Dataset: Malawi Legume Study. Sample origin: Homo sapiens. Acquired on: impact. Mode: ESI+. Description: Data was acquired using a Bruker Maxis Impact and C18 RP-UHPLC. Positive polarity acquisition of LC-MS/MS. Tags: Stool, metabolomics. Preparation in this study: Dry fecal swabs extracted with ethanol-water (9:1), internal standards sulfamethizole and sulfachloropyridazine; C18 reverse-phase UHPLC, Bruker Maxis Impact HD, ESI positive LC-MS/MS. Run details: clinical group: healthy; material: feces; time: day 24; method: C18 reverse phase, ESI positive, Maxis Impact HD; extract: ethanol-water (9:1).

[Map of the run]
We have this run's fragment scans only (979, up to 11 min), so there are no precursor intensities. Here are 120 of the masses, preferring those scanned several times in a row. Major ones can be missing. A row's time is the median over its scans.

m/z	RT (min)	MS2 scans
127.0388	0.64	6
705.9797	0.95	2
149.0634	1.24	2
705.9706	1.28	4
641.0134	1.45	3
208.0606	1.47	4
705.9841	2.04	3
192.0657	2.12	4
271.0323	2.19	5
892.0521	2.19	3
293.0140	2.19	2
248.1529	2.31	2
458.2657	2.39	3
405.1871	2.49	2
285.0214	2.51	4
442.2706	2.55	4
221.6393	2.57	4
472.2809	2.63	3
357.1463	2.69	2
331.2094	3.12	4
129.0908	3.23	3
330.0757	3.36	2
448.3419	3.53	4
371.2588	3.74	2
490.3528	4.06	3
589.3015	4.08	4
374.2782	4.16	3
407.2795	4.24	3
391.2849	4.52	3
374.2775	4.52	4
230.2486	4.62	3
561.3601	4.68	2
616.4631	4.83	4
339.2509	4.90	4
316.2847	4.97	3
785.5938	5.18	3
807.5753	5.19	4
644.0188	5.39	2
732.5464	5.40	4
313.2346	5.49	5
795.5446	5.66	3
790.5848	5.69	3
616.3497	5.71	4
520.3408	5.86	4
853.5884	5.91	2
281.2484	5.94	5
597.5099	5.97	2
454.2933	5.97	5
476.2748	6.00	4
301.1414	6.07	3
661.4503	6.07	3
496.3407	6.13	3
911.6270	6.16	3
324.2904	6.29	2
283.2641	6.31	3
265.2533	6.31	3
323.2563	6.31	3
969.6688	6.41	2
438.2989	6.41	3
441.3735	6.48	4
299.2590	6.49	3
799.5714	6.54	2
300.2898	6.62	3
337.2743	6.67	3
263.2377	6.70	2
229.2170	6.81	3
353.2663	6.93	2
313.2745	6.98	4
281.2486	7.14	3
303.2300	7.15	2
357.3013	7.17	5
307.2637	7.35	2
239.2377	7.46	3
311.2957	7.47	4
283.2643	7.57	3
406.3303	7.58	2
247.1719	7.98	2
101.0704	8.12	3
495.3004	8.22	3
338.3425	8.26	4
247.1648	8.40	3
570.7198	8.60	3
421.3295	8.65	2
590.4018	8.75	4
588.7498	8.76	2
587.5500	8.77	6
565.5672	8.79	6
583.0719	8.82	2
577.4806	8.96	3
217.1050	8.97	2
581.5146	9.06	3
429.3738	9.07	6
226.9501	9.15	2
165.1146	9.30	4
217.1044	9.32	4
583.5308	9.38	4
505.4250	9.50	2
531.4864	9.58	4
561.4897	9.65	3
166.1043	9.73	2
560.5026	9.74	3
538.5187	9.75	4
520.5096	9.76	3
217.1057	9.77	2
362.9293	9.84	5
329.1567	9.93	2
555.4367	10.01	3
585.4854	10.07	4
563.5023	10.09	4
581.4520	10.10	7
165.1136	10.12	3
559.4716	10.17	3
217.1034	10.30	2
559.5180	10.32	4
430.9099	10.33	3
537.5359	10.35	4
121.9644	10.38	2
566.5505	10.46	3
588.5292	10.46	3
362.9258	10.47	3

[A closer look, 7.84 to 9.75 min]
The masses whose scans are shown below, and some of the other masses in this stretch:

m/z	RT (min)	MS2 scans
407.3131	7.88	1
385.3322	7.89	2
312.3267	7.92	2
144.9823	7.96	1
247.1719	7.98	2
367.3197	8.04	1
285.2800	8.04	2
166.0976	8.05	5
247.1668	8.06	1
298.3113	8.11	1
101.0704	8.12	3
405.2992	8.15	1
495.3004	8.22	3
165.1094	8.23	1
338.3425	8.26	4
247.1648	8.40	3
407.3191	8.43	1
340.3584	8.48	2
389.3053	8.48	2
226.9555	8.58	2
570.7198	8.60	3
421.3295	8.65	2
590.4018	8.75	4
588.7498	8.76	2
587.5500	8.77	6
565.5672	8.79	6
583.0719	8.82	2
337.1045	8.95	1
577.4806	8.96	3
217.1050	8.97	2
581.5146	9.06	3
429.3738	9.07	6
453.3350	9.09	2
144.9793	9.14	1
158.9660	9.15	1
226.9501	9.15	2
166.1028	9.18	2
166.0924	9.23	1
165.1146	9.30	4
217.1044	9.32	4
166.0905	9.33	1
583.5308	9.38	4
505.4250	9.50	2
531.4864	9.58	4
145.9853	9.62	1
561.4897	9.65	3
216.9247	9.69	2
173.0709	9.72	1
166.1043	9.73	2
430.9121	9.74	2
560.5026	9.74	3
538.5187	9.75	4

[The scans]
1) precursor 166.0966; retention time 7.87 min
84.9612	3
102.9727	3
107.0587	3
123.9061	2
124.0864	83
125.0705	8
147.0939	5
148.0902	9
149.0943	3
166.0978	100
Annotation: Ion C8H12N3O+, likely [M+H]+ of C8H11N3O; structure open.
Ranked candidates for C8H11N3O [M+H]+:
- CC(=O)Nc1ccc(C)c(N)n1 (in silico) (0.08)
- CC(=O)Nc1cc(C)cc(N)n1 (in silico) (0.04)
- CC(=O)Nc1nc(N)ccc1C (in silico) (0.03)
- other (0.85)
Fragment ions:
- 166.0978 = precursor
- 125.0705 = C6H9N2O+ loss of C2H3N
- 124.0864 = C6H10N3+ loss of C2H2O

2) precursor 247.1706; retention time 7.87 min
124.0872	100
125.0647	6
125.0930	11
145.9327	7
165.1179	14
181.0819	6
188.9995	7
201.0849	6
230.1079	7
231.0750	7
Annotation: Tentative composition C16H23O2+. This scan alone may not settle the call.

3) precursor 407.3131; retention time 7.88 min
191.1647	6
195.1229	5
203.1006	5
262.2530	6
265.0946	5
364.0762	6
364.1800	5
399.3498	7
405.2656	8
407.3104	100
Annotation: Tentative composition C23H44NaO4+. This ion alone may not settle the call.

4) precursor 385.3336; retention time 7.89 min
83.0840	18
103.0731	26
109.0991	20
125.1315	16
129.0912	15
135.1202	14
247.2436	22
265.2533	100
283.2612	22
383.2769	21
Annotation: A weak lead: MG 20:1, C23H44O4, [M+H]+.
Fragment ions:
- 283.2612 = C18H35O2+ loss of C5H10O2
- 265.2533 = C18H33O+ loss of C5H12O3
- 129.0912 = C7H13O2+
- 125.1315 = C9H17+

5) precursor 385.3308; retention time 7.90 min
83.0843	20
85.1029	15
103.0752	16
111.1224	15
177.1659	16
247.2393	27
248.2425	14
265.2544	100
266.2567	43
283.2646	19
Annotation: A weak lead: MG 20:1, C23H44O4, [M+H]+.

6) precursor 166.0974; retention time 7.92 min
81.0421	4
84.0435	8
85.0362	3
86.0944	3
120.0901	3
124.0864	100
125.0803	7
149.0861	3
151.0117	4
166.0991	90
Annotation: Ion C8H12N3O+, likely [M+H]+ of C8H11N3O; structure open. Likely class: Organonitrogen compounds. This scan alone may not settle the call.
Ranked candidates for C8H11N3O [M+H]+:
- N-(2,5-dimethylpyrimidin-4-yl)acetamide, CC(=O)Nc1nc(C)ncc1C (in silico) (0.06)
- N-(2,6-dimethylpyrimidin-4-yl)acetamide, CC(=O)Nc1cc(C)nc(C)n1 (in silico) (0.05)
- N-(4,6-dimethylpyrimidin-2-yl)acetamide, CC(=O)Nc1nc(C)cc(C)n1 (0.05)
- other (0.84)
Fragment ions:
- 166.0991 = precursor
- 124.0864 = C6H10N3+ loss of C2H2O
- 84.0435 = C4H6NO+ loss of C4H6N2

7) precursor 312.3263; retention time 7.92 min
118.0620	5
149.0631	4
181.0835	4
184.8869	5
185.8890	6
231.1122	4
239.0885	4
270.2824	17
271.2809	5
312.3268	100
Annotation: Tentative composition C20H42NO+. This scan alone may not settle the call.

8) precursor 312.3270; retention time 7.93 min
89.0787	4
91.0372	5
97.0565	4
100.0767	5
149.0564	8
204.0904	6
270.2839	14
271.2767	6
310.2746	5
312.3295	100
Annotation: Small ions: 100.0767 C5H10NO+.

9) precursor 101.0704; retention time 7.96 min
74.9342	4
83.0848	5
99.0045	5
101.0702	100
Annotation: Tentative composition C4H9N2O+. This scan alone may not settle the call.

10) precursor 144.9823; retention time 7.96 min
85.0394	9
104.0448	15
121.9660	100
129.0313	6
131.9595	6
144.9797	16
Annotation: Likely inorganic or metal-containing ion.

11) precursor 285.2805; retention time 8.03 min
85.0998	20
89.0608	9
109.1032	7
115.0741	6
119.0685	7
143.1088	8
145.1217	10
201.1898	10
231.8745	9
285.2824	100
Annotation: Small ions: 89.0608 C4H9O2+.

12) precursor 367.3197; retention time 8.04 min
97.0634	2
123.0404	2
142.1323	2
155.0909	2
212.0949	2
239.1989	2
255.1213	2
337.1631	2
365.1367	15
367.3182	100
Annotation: Tentative composition C23H43O3+. This scan alone may not settle the call.

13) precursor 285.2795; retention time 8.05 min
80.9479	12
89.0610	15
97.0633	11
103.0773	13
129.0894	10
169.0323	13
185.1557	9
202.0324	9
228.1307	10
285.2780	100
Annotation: Ion formula C18H37O2+; adduct and structure open. This scan alone may not settle the call.

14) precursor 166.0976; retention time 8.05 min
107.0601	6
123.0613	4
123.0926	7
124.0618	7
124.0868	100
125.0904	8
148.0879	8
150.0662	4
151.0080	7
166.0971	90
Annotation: Tentative composition C8H12N3O+. This scan alone may not settle the call.
Fragment ions:
- 166.0971 = precursor
- 150.0662 = C7H8N3O+ loss of CH4
- 148.0879 = C8H10N3+ loss of H2O
- 124.0868 = C6H10N3+ loss of C2H2O
- 123.0926 = C7H11N2+ loss of HNCO
- 107.0601 = C6H7N2+ loss of C2H5NO

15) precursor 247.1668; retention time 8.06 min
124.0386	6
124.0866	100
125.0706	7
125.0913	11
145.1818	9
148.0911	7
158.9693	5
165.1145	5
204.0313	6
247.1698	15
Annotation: Ion formula C12H19N6+; adduct and structure open. This scan alone may not settle the call.
Fragment ions:
- 165.1145 = C8H13N4+ loss of C4H6N2
- 124.0866 = C6H10N3+ loss of C6H9N3

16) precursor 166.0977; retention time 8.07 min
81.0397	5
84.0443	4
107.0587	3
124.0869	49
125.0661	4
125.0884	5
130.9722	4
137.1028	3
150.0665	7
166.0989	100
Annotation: Ion C8H12N3O+, likely [M+H]+ of C8H11N3O; structure open. This scan alone may not settle the call.
Fragment ions:
- 166.0989 = precursor
- 150.0665 = C7H8N3O+ loss of CH4
- 124.0869 = C6H10N3+ loss of C2H2O
- 84.0443 = C4H6NO+ loss of C4H6N2

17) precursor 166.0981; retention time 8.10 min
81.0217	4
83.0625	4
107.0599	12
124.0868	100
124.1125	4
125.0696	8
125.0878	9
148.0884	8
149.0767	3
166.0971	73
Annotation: Ion C8H12N3O+, likely [M+H]+ of C8H11N3O; structure open. This scan alone may not settle the call.
Ranked candidates for C8H11N3O [M+H]+:
- N-(2,5-dimethylpyrimidin-4-yl)acetamide, CC(=O)Nc1nc(C)ncc1C (in silico) (0.06)
- CC(=O)Nc1cnc(C)nc1C (in silico) (0.05)
- 1-(4,6-dimethyl-1,3,5-triazin-2-yl)propan-2-one, CC(=O)Cc1nc(C)nc(C)n1 (0.03)
- other (0.86)
Fragment ions:
- 166.0971 = precursor
- 124.0868 = C6H10N3+ loss of C2H2O
- 107.0599 = C6H7N2+ loss of C2H5NO

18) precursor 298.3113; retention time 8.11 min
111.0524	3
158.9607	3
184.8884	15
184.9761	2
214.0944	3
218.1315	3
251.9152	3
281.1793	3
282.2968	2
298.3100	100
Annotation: Tentative composition C19H40NO+.

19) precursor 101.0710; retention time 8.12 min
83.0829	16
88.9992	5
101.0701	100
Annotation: Tentative composition C4H9N2O+.

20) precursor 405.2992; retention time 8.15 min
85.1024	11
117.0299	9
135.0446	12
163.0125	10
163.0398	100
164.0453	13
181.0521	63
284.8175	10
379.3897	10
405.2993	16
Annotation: Ion C25H41O4+, likely [M+H]+ of C25H40O4; structure open.
Ranked candidates for C25H40O4 [M+H]+:
- hexadecyl 3-(3,4-dihydroxyphenyl)prop-2-enoate, CCCCCCCCCCCCCCCCOC(=O)C=Cc1ccc(O)c(O)c1 (0.13)
- 2-hexadecoxycarbonyl-5-methylbenzoic acid, CCCCCCCCCCCCCCCCOC(=O)c1ccc(C)cc1C(=O)O (0.10)
- bis(2-methylheptan-3-yl) 4-methylbenzene-1,2-dicarboxylate, CCCCC(OC(=O)c1ccc(C)cc1C(=O)OC(CCCC)C(C)C)C(C)C (0.08)
- dioctyl 4-methylbenzene-1,2-dicarboxylate, CCCCCCCCOC(=O)c1ccc(C)cc1C(=O)OCCCCCCCC (0.03)
- dioctyl 3-methylbenzene-1,2-dicarboxylate, CCCCCCCCOC(=O)c1cccc(C)c1C(=O)OCCCCCCCC (0.03)
- other (0.63)
Fragment ions:
- 405.2993 = precursor
- 163.0398 = C9H7O3+
- 135.0446 = C8H7O2+
- 85.1024 = C6H13+

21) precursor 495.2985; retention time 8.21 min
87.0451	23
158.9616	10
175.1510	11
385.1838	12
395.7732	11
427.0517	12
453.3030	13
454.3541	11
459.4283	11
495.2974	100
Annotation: Tentative composition C29H45NaO3P+. This ion alone may not settle the call.

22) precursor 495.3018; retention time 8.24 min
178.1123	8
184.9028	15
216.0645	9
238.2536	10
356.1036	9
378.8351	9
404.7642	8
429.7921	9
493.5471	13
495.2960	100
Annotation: Tentative composition C29H45NaO3P+. This ion alone may not settle the call.

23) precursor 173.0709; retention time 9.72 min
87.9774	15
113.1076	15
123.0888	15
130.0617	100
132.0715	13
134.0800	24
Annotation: Unknown.

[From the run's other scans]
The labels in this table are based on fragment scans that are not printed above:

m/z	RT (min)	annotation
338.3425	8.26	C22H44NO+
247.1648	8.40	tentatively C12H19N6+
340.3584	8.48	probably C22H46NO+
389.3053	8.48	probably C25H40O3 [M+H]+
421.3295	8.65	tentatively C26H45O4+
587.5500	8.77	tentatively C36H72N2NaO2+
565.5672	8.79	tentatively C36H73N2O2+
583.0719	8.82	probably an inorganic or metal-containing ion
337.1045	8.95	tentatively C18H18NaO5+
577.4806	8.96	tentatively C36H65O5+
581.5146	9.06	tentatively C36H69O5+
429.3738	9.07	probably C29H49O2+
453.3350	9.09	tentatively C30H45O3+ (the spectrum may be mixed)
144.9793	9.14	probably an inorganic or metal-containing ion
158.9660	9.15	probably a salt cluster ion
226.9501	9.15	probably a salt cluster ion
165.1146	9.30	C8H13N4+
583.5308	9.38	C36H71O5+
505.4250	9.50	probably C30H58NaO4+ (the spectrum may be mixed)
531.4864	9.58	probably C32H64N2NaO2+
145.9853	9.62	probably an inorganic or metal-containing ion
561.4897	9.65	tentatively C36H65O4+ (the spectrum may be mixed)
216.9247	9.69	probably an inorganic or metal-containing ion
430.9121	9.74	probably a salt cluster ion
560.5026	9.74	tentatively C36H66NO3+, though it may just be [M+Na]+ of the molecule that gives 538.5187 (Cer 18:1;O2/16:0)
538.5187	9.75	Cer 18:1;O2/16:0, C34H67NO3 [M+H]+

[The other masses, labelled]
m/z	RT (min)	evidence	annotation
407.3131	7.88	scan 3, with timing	probably [M+Na]+ of the molecule that gives 385.3322 (tentatively MG 20:1)
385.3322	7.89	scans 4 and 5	tentatively MG 20:1, C23H44O4 [M+H]+
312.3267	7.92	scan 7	tentatively C20H42NO+
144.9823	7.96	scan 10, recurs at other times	probably an inorganic or metal-containing ion (perhaps background, or a peak's tail)
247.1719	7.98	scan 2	tentatively C16H23O2+
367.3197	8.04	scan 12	tentatively C23H43O3+
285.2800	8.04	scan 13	probably C18H37O2+
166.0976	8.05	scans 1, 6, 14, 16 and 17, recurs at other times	probably C8H11N3O [M+H]+ (perhaps background, or a peak's tail)
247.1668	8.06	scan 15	probably C12H19N6+
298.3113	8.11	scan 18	tentatively C19H40NO+
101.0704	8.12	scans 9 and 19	tentatively C4H9N2O+
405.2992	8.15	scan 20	probably C25H40O4 [M+H]+
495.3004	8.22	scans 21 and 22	tentatively C29H45NaO3P+
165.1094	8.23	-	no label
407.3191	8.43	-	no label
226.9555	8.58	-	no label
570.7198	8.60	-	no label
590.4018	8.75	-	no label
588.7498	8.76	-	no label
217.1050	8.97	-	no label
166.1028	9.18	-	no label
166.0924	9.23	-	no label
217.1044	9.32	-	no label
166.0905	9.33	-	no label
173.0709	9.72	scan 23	no label
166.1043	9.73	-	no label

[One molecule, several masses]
- At 7.89 min, 2 masses probably come from one molecule, tentatively MG 20:1 (C23H44O4): 385.3322 [M+H]+ and 407.3131 [M+Na]+.